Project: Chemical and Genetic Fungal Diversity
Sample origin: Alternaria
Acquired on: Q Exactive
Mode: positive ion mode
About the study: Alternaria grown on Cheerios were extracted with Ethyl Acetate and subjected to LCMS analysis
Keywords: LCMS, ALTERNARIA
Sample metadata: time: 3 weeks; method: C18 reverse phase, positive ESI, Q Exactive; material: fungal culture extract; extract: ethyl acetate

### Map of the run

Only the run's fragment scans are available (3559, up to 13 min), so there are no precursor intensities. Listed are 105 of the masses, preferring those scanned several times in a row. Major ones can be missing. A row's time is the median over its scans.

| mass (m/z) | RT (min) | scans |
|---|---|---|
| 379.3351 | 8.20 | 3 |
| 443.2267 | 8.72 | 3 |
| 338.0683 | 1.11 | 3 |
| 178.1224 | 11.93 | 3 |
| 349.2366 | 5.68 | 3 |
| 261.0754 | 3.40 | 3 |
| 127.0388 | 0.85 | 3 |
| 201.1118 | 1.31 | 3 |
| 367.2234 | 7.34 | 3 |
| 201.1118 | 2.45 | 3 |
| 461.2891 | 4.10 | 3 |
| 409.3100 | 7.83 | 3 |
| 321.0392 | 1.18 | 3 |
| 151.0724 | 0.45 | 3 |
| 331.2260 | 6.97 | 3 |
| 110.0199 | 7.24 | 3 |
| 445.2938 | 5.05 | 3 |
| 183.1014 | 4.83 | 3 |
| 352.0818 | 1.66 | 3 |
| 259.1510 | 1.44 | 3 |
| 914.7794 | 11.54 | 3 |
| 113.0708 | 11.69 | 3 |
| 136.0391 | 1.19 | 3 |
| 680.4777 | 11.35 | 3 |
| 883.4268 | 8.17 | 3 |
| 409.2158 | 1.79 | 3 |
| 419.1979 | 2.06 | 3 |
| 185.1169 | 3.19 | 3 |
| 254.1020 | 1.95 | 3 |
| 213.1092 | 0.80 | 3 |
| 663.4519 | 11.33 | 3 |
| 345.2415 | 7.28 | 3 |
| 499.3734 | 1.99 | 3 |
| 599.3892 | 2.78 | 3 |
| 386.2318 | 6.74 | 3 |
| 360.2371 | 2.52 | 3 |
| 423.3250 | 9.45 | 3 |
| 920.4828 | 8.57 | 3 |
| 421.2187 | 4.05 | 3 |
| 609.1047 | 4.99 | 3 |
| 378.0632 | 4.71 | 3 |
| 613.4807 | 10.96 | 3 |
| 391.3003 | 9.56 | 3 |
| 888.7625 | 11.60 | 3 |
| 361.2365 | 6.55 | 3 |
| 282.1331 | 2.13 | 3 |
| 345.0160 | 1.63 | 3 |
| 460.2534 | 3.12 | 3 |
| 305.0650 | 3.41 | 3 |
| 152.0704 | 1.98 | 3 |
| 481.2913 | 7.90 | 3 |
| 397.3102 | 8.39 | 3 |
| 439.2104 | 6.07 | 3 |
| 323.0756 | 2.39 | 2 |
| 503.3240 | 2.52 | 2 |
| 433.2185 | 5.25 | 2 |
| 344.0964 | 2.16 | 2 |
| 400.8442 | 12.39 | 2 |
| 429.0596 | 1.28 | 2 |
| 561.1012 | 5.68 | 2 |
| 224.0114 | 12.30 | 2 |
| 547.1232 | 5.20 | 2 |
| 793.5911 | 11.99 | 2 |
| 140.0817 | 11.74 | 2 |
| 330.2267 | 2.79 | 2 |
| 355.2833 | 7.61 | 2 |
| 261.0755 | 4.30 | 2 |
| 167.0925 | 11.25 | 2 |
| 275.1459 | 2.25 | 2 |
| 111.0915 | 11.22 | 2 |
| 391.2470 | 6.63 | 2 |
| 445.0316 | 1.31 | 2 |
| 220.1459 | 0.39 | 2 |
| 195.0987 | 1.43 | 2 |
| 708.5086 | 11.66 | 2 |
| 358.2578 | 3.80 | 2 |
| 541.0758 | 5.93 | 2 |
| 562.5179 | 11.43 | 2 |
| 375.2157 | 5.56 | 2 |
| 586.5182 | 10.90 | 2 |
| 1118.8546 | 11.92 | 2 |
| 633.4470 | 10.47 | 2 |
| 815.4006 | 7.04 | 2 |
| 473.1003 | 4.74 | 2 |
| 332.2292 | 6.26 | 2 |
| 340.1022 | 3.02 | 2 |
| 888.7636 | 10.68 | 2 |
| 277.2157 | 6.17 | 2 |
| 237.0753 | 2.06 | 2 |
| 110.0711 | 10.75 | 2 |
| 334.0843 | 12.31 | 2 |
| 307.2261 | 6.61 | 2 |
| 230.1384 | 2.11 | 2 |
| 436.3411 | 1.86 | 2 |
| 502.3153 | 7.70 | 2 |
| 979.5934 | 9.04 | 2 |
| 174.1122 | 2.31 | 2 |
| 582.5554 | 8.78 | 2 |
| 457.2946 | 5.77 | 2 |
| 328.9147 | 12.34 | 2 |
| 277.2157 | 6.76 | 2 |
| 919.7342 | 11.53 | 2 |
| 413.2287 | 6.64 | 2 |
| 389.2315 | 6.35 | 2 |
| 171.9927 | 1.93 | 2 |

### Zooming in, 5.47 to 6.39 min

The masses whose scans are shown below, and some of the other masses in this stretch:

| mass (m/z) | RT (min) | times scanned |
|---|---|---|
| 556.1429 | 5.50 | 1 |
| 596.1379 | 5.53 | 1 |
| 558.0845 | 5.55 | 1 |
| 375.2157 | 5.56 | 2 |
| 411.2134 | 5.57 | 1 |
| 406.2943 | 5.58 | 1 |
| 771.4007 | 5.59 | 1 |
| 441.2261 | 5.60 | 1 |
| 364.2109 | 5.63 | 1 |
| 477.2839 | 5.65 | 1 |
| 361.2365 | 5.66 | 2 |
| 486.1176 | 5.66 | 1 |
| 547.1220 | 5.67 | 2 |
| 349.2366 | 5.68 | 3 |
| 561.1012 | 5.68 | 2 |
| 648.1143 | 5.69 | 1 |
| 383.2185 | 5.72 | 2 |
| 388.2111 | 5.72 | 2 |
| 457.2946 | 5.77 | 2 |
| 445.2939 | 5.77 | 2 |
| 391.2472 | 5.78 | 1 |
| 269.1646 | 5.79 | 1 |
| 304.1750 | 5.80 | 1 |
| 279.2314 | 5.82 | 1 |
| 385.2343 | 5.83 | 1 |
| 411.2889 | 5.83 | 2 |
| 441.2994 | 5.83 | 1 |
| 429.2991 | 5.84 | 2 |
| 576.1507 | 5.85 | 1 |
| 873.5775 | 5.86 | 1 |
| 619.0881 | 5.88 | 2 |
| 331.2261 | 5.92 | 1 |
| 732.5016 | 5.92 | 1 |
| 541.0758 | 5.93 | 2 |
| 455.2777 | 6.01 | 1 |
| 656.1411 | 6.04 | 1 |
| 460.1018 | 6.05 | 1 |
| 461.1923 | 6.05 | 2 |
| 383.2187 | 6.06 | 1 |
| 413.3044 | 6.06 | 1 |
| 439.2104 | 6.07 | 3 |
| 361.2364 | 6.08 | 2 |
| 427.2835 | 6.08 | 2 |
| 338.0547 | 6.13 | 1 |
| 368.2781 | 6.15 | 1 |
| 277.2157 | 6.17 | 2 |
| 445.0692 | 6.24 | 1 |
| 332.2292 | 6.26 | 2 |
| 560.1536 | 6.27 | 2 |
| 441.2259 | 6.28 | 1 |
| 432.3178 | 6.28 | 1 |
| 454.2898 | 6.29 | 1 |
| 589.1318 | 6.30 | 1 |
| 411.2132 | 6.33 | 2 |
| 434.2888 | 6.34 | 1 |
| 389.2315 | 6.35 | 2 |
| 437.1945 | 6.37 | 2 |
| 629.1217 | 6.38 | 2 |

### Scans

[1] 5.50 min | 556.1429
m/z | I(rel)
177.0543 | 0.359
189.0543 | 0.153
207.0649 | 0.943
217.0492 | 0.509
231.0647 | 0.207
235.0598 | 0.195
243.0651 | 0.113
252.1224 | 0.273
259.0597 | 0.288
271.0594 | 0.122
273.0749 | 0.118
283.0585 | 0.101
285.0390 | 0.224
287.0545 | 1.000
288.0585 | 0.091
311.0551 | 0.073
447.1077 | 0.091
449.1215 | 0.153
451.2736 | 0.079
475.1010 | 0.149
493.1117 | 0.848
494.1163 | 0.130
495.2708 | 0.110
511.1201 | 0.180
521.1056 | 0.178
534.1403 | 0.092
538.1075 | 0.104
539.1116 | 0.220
Tentative composition C27H26NO12+.
Assigned peaks:
- 177.0543 = C10H9O3+
- 189.0543 = C11H9O3+
- 207.0649 = C11H11O4+
- 217.0492 = C12H9O4+
- 231.0647 = C13H11O4+
- 235.0598 = C12H11O5+
- 243.0651 = C14H11O4+
- 252.1224 = C13H18NO4+
- 259.0597 = C14H11O5+
- 271.0594 = C15H11O5+
- 273.0749 = C15H13O5+
- 285.0390 = C15H9O6+
- 287.0545 = C15H11O6+
- 311.0551 = C17H11O6+
- 447.1077 = C25H19O8+ loss of C2H7NO4
- 449.1215 = C25H21O8+ loss of C2H5NO4
- 475.1010 = C26H19O9+
- 493.1117 = C26H21O10+ loss of CH5NO2
- 521.1056 = C27H21O11+ loss of H2O + NH3

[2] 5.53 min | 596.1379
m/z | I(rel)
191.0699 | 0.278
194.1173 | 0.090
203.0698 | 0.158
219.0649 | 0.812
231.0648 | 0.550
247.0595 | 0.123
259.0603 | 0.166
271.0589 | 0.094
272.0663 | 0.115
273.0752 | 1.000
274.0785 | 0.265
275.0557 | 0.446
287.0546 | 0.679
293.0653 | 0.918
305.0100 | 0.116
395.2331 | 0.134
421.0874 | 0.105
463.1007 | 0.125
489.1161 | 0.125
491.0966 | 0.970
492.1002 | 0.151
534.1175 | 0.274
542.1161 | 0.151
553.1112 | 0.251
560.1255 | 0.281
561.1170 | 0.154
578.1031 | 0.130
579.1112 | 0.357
Mass differences fit NH3 to 579.1112. Formula: undetermined. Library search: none.

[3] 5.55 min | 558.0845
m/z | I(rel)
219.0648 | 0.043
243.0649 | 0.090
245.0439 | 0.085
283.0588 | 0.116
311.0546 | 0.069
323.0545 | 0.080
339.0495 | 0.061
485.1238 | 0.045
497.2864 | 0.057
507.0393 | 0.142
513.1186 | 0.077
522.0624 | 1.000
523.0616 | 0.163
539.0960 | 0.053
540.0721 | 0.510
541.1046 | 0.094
Mass differences fit 2 H2O to 522.0624. Formula candidates: C29H20NO9S+, score 0.16. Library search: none.

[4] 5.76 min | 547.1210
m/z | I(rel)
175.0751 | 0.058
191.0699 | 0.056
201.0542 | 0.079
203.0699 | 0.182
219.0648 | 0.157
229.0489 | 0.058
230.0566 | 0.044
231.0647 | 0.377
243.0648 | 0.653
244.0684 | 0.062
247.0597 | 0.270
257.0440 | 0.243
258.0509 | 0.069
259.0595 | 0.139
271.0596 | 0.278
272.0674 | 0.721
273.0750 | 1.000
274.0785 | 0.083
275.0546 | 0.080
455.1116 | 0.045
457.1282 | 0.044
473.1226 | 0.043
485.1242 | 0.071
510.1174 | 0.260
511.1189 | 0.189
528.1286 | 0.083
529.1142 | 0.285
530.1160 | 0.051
Ion C29H23O11+, likely [M+H]+ of C29H22O11; structure open.
Assigned peaks:
- 175.0751 = C11H11O2+
- 191.0699 = C11H11O3+
- 201.0542 = C12H9O3+
- 203.0699 = C12H11O3+
- 219.0648 = C12H11O4+
- 229.0489 = C13H9O4+
- 231.0647 = C13H11O4+
- 243.0648 = C14H11O4+
- 247.0597 = C13H11O5+
- 257.0440 = C14H9O5+
- 259.0595 = C14H11O5+
- 271.0596 = C15H11O5+
- 272.0674 = C15H12O5+•
- 273.0750 = C15H13O5+
- 275.0546 = C14H11O6+
- 455.1116 = C27H19O7+ loss of C2H4O4
- 457.1282 = C27H21O7+ loss of C2H2O4
- 473.1226 = C27H21O8+ loss of C2H2O3

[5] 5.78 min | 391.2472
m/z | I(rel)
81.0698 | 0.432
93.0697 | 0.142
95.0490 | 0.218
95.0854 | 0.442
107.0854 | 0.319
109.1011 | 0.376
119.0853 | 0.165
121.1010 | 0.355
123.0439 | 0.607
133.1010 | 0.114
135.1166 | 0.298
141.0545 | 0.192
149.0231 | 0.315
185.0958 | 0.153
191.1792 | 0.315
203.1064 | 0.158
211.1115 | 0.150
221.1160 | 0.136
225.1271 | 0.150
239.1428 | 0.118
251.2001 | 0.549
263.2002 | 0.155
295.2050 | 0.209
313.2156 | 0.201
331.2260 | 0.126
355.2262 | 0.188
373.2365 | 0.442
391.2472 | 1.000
Composition C23H35O5+; not identified further. Likely class: Prenol lipids.
Assigned peaks:
- 81.0698 = C6H9+
- 93.0697 = C7H9+
- 95.0490 = C6H7O+
- 95.0854 = C7H11+
- 107.0854 = C8H11+
- 109.1011 = C8H13+
- 119.0853 = C9H11+
- 121.1010 = C9H13+
- 123.0439 = C7H7O2+
- 133.1010 = C10H13+
- 135.1166 = C10H15+
- 141.0545 = C7H9O3+
- 149.0231 = C8H5O3+
- 185.0958 = C13H13O+
- 191.1792 = C14H23+
- 203.1064 = C13H15O2+ loss of C10H20O3
- 211.1115 = C15H15O+
- 221.1160 = C13H17O3+ loss of C10H18O2
- 251.2001 = C16H27O2+ loss of C7H8O3
- 263.2002 = C17H27O2+ loss of C6H8O3
- 295.2050 = C21H27O+
- 313.2156 = C21H29O2+ loss of C2H6O3
- 331.2260 = C21H31O3+ loss of C2H4O2
- 355.2262 = C23H31O3+ loss of 2 H2O
- 373.2365 = C23H33O4+ loss of H2O
- 391.2472 = C23H35O5+ (precursor)

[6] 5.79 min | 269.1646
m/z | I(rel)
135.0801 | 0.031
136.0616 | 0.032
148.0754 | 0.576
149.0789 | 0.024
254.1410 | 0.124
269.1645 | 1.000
Best structure, with high confidence: Michler`s ketone, CN(C)c1ccc(C(=O)c2ccc(N(C)C)cc2)cc1 (C17H20N2O, [M+H]+). Likely class: Benzene and substituted derivatives.
Chance of each structure for C17H20N2O [M+H]+:
- Michler`s ketone, CN(C)c1ccc(C(=O)c2ccc(N(C)C)cc2)cc1 (0.94)
- other (0.06)
Assigned peaks:
- 135.0801 = C9H11O+ loss of C8H10N2
- 148.0754 = C9H10NO+ from *C(=O)c1ccc(N(C)C)cc1
- 254.1410 = C16H18N2O+•
- 269.1645 = C17H21N2O+ (precursor)

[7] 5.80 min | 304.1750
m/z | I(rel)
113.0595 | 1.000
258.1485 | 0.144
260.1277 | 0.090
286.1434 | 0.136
Ion C14H26NO6+, likely [M+NH4]+ of C14H22O6; structure open. Likely class: Carboxylic acids and derivatives.
Chance of each structure for C14H22O6 [M+NH4]+:
- C=C(C)C(=O)OCCOCCOCCOC(=O)C(=C)C (0.60)
- other (0.40)
Assigned peaks:
- 113.0595 = C6H9O2+ loss of C8H17NO4

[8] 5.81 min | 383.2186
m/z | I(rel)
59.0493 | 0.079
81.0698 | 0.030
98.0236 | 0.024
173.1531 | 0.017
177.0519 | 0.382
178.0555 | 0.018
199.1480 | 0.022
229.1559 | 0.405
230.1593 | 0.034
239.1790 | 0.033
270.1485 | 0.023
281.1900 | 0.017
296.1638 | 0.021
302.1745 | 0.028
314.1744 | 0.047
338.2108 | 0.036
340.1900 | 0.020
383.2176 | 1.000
Ion C22H32NaO4+, likely [M+Na]+ of C22H32O4; structure open. Likely class: Prenol lipids.
Assigned peaks:
- 59.0493 = C3H7O+
- 81.0698 = C6H9+
- 173.1531 = C10H21O2+
- 177.0519 = C8H10NaO3+
- 199.1480 = C15H19+ loss of C7H13NaO4
- 229.1559 = C14H22NaO+ loss of C8H10O3
- 239.1790 = C18H23+ loss of C4H9NaO4
- 281.1900 = C20H25O+
- 383.2176 = C22H32NaO4+ (precursor)

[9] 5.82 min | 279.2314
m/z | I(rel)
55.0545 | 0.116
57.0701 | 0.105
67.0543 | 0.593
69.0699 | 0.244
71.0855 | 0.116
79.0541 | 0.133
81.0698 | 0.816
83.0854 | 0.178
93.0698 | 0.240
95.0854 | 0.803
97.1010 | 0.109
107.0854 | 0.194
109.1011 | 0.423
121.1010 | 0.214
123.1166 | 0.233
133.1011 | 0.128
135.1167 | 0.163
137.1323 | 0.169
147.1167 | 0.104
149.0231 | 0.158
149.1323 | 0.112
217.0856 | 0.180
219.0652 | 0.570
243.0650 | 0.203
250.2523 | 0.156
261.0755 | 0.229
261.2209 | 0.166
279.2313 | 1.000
Composition C18H31O2+; not identified further.
Assigned peaks:
- 55.0545 = C4H7+
- 57.0701 = C4H9+
- 67.0543 = C5H7+
- 69.0699 = C5H9+
- 71.0855 = C5H11+
- 79.0541 = C6H7+
- 81.0698 = C6H9+ loss of C12H22O2
- 83.0854 = C6H11+ loss of C12H20O2
- 93.0698 = C7H9+ loss of C11H22O2
- 95.0854 = C7H11+ loss of C11H20O2
- 97.1010 = C7H13+ loss of C11H18O2
- 107.0854 = C8H11+ loss of C10H20O2
- 109.1011 = C8H13+ loss of C10H18O2
- 121.1010 = C9H13+ loss of C9H18O2
- 123.1166 = C9H15+ loss of C9H16O2
- 133.1011 = C10H13+ loss of C8H18O2
- 135.1167 = C10H15+ loss of C8H16O2
- 137.1323 = C10H17+ loss of C8H14O2
- 147.1167 = C11H15+ loss of C7H16O2
- 149.1323 = C11H17+ loss of C7H14O2
- 261.2209 = C18H29O+ loss of H2O
- 279.2313 = C18H31O2+ (precursor)

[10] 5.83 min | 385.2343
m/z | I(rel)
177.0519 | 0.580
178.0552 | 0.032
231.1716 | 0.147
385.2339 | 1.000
Ion C22H34NaO4+, likely [M+Na]+ of C22H34O4; structure open. Likely class: Prenol lipids.
Chance of each structure for C22H34O4 [M+Na]+:
- Bicycloalternarene 5, COC1CCC(=O)C(CC2C(C(C)=CCC=C(C)C)CCC2(C)O)=C1O (0.07)
- Tricycloalternarene 11b, COC1CCC2=C(CC3C(C(C)CCCC(C)CO)=CCC3(C)O2)C1=O (0.05)
- Tricycloalternarene 11a, COC1CCC(=O)C2=C1OC1(C)CC=C(C(C)CCCC(C)CO)C1C2 (0.03)
- other (0.85)
Assigned peaks:
- 177.0519 = C8H10NaO3+
- 231.1716 = C14H24NaO+ loss of C8H10O3
- 385.2339 = C22H34NaO4+ (precursor)

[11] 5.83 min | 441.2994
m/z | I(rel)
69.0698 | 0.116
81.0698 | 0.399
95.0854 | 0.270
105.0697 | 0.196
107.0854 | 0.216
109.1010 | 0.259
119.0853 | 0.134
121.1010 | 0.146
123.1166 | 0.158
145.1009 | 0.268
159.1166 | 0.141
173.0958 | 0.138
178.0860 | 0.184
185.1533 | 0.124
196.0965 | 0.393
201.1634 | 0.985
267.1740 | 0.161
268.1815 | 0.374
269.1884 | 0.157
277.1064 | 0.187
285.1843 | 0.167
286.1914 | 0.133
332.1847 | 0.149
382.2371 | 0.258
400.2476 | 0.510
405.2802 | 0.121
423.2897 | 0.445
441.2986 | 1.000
Composition C28H41O4+; not identified further.
Assigned peaks:
- 69.0698 = C5H9+
- 81.0698 = C6H9+
- 95.0854 = C7H11+
- 105.0697 = C8H9+
- 107.0854 = C8H11+
- 109.1010 = C8H13+
- 119.0853 = C9H11+
- 121.1010 = C9H13+
- 123.1166 = C9H15+
- 145.1009 = C11H13+
- 159.1166 = C12H15+
- 173.0958 = C12H13O+
- 185.1533 = C11H21O2+
- 201.1634 = C15H21+
- 267.1740 = C19H23O+ loss of C9H18O3
- 268.1815 = C19H24O+•
- 285.1843 = C19H25O2+ loss of C9H16O2
- 286.1914 = C19H26O2+•
- 423.2897 = C28H39O3+ loss of H2O
- 441.2986 = C28H41O4+ (precursor)

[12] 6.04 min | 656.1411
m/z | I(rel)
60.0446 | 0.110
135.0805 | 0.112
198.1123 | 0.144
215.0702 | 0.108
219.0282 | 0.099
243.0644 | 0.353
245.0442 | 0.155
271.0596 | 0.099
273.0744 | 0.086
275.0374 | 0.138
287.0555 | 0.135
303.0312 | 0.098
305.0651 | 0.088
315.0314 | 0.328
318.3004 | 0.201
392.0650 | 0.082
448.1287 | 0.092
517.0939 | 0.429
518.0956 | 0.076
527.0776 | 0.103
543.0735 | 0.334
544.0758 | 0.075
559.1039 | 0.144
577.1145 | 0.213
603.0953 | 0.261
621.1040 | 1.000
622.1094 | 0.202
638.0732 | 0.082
Mass differences fit H2O + NH3 to 621.1040. By mass alone: 135.0805 C9H11O+, 60.0446 C2H6NO+. Formula: undetermined. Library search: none.

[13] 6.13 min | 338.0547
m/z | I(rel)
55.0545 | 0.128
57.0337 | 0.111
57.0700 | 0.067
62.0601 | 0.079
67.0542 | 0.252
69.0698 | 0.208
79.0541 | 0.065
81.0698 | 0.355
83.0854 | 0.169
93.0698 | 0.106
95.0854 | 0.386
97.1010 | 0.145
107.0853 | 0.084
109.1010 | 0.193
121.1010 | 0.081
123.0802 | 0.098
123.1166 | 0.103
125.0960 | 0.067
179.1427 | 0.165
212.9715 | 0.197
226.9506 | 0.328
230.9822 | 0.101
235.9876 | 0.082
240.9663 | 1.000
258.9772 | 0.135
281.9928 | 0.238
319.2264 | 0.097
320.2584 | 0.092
Likely inorganic or metal-containing ion. This scan alone may not settle the call.

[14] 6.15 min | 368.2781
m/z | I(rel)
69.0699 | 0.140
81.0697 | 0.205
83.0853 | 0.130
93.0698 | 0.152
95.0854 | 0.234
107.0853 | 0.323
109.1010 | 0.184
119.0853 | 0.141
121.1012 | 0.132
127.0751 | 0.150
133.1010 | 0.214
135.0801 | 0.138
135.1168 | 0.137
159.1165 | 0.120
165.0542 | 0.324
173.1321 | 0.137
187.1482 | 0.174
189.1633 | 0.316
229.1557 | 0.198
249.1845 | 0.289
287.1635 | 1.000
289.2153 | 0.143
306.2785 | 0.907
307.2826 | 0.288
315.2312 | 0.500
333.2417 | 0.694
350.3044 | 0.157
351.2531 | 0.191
Composition C21H38NO4+; not identified further.
Assigned peaks:
- 69.0699 = C5H9+
- 81.0697 = C6H9+
- 83.0853 = C6H11+
- 93.0698 = C7H9+
- 95.0854 = C7H11+
- 107.0853 = C8H11+
- 109.1010 = C8H13+
- 119.0853 = C9H11+
- 121.1012 = C9H13+
- 127.0751 = C7H11O2+
- 133.1010 = C10H13+
- 135.0801 = C9H11O+
- 135.1168 = C10H15+
- 159.1165 = C12H15+
- 165.0542 = C9H9O3+
- 173.1321 = C13H17+
- 187.1482 = C14H19+
- 189.1633 = C14H21+ loss of C7H17NO4
- 249.1845 = C16H25O2+ loss of C5H13NO2
- 289.2153 = C19H29O2+
- 306.2785 = C20H36NO+ loss of CH2O3
- 315.2312 = C21H31O2+ loss of 2 H2O + NH3
- 333.2417 = C21H33O3+ loss of H2O + NH3
- 351.2531 = C21H35O4+ loss of NH3

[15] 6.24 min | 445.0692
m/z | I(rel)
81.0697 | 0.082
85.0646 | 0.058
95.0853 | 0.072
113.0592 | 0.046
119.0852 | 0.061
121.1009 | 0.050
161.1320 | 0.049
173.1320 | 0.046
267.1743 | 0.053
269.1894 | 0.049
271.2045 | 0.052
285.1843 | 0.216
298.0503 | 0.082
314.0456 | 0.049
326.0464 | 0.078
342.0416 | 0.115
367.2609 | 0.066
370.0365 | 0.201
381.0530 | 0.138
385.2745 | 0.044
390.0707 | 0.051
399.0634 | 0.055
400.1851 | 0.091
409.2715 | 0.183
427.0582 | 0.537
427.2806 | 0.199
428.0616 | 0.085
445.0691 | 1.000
Tentative composition C20H17N2O8S+.
Assigned peaks:
- 81.0697 = C6H9+
- 85.0646 = C5H9O+
- 113.0592 = C6H9O2+
- 119.0852 = C9H11+
- 342.0416 = C17H12NO5S+ loss of C3H5NO3
- 370.0365 = C18H12NO6S+ loss of C2H5NO2
- 381.0530 = C19H13N2O5S+ loss of CH2O2 + H2O
- 399.0634 = C19H15N2O6S+ loss of CH2O2
- 427.0582 = C20H15N2O7S+ loss of H2O
- 445.0691 = C20H17N2O8S+ (precursor)

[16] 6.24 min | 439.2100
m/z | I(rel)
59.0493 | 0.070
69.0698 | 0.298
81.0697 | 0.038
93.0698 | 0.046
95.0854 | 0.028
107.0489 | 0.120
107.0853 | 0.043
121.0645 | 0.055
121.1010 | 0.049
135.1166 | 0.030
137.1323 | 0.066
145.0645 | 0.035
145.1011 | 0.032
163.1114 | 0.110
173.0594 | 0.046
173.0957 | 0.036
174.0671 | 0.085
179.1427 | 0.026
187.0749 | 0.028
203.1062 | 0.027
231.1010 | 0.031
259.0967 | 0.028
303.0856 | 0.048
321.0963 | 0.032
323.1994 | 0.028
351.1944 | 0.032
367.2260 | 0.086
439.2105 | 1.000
Ion C26H31O6+, likely [M+H]+ of C26H30O6; structure open.
Chance of each structure for C26H30O6 [M+H]+:
- CCC(C)C=CC=CC=CC(=O)C=C(O)C1=C2CC3=C(COC(C)C3)C(=O)C2(C)OC1=O (in silico) (0.10)
- other (0.90)
Assigned peaks:
- 59.0493 = C3H7O+
- 69.0698 = C5H9+
- 81.0697 = C6H9+
- 93.0698 = C7H9+
- 95.0854 = C7H11+
- 107.0489 = C7H7O+
- 107.0853 = C8H11+
- 121.0645 = C8H9O+
- 121.1010 = C9H13+
- 135.1166 = C10H15+
- 137.1323 = C10H17+
- 145.0645 = C10H9O+
- 145.1011 = C11H13+
- 163.1114 = C11H15O+
- 173.0594 = C11H9O2+
- 173.0957 = C12H13O+
- 174.0671 = C11H10O2+•
- 179.1427 = C12H19O+
- 187.0749 = C12H11O2+
- 203.1062 = C13H15O2+
- 231.1010 = C14H15O3+
- 259.0967 = C15H15O4+ loss of C11H16O2
- 303.0856 = C16H15O6+ loss of C10H16
- 323.1994 = C22H27O2+ loss of C4H4O4
- 351.1944 = C23H27O3+ loss of C3H4O3
- 367.2260 = C24H31O3+ loss of C2O3
- 439.2105 = C26H31O6+ (precursor)

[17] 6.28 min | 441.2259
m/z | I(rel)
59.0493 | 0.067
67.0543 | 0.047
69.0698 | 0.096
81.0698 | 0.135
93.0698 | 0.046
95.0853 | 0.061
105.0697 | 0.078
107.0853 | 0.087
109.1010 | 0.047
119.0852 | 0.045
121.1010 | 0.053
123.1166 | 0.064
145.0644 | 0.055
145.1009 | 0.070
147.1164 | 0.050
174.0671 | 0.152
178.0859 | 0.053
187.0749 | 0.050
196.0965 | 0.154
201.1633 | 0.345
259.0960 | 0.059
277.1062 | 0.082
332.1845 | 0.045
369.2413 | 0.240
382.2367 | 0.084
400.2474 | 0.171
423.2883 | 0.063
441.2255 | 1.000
Ion C26H33O6+, likely [M+H]+ of C26H32O6; structure open. This scan alone may not settle the call.
Assigned peaks:
- 59.0493 = C3H7O+
- 67.0543 = C5H7+
- 69.0698 = C5H9+
- 81.0698 = C6H9+
- 93.0698 = C7H9+
- 95.0853 = C7H11+
- 105.0697 = C8H9+
- 107.0853 = C8H11+
- 109.1010 = C8H13+
- 119.0852 = C9H11+
- 121.1010 = C9H13+
- 123.1166 = C9H15+
- 145.0644 = C10H9O+
- 145.1009 = C11H13+
- 147.1164 = C11H15+
- 174.0671 = C11H10O2+•
- 187.0749 = C12H11O2+
- 201.1633 = C15H21+
- 259.0960 = C15H15O4+ loss of C11H18O2
- 277.1062 = C15H17O5+ loss of C11H16O
- 369.2413 = C24H33O3+ loss of C2O3
- 441.2255 = C26H33O6+ (precursor)

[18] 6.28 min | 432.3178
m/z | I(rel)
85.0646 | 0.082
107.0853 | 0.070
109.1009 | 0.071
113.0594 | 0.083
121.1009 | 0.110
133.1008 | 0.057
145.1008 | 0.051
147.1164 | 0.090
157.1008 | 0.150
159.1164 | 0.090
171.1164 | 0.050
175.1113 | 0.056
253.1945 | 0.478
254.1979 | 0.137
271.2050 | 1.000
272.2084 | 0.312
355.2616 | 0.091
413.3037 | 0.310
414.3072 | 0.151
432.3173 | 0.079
Ion C27H43O4+, likely [M+H]+ of C27H42O4; structure open. Likely class: Steroids and steroid derivatives. What was isolated is the M+1 isotope of that ion.

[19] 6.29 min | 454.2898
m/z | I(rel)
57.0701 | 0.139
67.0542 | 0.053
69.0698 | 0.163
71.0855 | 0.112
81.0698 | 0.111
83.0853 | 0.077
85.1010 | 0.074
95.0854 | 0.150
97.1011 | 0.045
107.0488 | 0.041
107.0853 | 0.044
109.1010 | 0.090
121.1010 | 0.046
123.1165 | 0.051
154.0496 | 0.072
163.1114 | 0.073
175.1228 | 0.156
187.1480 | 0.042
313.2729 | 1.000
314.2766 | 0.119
Composition C21H45NO7P+; not identified further. Likely class: Glycerophospholipids.
Assigned peaks:
- 57.0701 = C4H9+
- 67.0542 = C5H7+
- 69.0698 = C5H9+
- 71.0855 = C5H11+
- 81.0698 = C6H9+
- 83.0853 = C6H11+
- 85.1010 = C6H13+
- 95.0854 = C7H11+
- 97.1011 = C7H13+
- 107.0488 = C7H7O+
- 107.0853 = C8H11+
- 109.1010 = C8H13+
- 121.1010 = C9H13+
- 123.1165 = C9H15+
- 154.0496 = C7H8NO3+
- 163.1114 = C11H15O+
- 187.1480 = C14H19+
- 313.2729 = C19H37O3+ loss of C2H8NO4P

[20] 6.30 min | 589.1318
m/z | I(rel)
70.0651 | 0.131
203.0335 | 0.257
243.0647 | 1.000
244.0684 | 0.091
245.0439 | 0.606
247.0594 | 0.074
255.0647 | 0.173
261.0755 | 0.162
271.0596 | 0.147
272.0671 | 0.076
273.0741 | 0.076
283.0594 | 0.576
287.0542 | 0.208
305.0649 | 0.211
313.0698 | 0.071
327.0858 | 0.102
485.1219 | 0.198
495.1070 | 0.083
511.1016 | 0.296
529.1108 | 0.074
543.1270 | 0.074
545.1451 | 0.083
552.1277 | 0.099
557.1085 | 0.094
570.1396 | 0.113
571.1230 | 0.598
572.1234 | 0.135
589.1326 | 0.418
By mass alone: 70.0651 C4H8N+. Formula: undetermined. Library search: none.

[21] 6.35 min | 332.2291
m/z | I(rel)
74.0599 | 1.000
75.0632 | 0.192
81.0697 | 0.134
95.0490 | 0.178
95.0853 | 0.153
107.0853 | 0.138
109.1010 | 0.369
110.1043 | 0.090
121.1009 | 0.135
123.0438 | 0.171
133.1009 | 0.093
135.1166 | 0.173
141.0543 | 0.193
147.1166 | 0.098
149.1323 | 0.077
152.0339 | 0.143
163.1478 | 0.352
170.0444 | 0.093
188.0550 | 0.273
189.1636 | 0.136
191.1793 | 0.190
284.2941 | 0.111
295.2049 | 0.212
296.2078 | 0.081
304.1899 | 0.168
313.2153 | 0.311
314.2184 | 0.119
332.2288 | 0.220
Composition C21H31O3+; not identified further. What was isolated is the M+1 isotope of that ion.

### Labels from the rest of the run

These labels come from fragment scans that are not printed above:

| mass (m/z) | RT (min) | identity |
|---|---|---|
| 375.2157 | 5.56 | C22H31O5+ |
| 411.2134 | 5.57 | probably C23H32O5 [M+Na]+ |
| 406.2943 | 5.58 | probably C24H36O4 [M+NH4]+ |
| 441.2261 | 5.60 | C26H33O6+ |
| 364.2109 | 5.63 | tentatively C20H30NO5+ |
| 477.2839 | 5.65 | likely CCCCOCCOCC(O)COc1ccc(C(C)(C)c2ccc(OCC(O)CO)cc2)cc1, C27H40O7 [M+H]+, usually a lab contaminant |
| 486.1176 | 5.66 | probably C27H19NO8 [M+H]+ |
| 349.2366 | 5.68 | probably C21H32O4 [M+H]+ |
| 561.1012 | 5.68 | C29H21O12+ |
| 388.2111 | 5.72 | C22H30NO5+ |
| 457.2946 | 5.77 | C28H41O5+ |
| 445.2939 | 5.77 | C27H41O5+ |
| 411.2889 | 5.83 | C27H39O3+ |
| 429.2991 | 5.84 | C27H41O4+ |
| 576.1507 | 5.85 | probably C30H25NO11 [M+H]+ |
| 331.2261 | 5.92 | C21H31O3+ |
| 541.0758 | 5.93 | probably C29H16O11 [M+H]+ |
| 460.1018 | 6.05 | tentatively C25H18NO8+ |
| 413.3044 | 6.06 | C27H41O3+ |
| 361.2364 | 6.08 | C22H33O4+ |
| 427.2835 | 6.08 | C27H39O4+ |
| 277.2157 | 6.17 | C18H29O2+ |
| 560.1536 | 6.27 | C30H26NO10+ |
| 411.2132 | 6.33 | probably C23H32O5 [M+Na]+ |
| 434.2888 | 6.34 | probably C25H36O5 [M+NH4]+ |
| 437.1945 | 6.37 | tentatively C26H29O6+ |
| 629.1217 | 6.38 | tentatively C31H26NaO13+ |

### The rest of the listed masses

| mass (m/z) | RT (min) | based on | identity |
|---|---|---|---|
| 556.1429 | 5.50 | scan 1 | tentatively C27H26NO12+ |
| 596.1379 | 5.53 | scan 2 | unknown |
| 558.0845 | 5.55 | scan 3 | unknown |
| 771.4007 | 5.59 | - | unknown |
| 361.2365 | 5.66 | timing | probably [M+H]+ of the molecule that gives 383.2185 (C22H32O4) |
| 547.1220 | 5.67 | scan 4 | probably C29H22O11 [M+H]+ |
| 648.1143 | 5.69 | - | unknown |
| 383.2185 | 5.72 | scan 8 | probably C22H32O4 [M+Na]+ |
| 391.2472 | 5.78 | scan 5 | C23H35O5+ |
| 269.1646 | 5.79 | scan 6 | Michler`s ketone, C17H20N2O [M+H]+, usually a lab contaminant |
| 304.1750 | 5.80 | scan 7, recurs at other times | probably C14H22O6 [M+NH4]+ (perhaps background, or a peak's tail) |
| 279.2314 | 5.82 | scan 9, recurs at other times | C18H31O2+ (perhaps background, or a peak's tail) |
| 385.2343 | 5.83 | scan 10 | probably C22H34O4 [M+Na]+ |
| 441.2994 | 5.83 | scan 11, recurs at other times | C28H41O4+ (perhaps background, or a peak's tail) |
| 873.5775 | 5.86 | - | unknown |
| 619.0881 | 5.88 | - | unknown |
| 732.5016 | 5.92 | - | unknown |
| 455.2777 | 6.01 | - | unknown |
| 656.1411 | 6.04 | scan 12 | unknown |
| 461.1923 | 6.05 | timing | probably [M+Na]+ of the molecule that gives 439.2104 (C26H30O6) |
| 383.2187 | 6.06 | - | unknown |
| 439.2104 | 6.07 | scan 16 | probably C26H30O6 [M+H]+ |
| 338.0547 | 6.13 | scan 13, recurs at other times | probably an inorganic or metal-containing ion (perhaps background, or a peak's tail) |
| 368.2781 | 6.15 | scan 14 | C21H38NO4+ |
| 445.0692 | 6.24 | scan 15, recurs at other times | tentatively C20H17N2O8S+ (perhaps background, or a peak's tail) |
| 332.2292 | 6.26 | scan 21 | perhaps an isotope peak of C21H31O3+ |
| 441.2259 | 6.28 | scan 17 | probably C26H32O6 [M+H]+ |
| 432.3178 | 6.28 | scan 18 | perhaps an isotope peak of C27H43O4+ |
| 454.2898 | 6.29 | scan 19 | C21H45NO7P+ |
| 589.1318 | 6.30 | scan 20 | unknown |
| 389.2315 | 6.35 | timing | probably [M+H]+ of the molecule that gives 411.2132 (C23H32O5) |

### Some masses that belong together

- At 5.72 min, 2 masses probably come from one molecule, C22H32O4: 383.2185 [M+Na]+ and 361.2365 [M+H]+.
- At 6.07 min, 2 masses probably come from one molecule, C26H30O6: 439.2104 [M+H]+ and 461.1923 [M+Na]+.
- At 6.33 min, 2 masses probably come from one molecule, C23H32O5: 411.2132 [M+Na]+ and 389.2315 [M+H]+.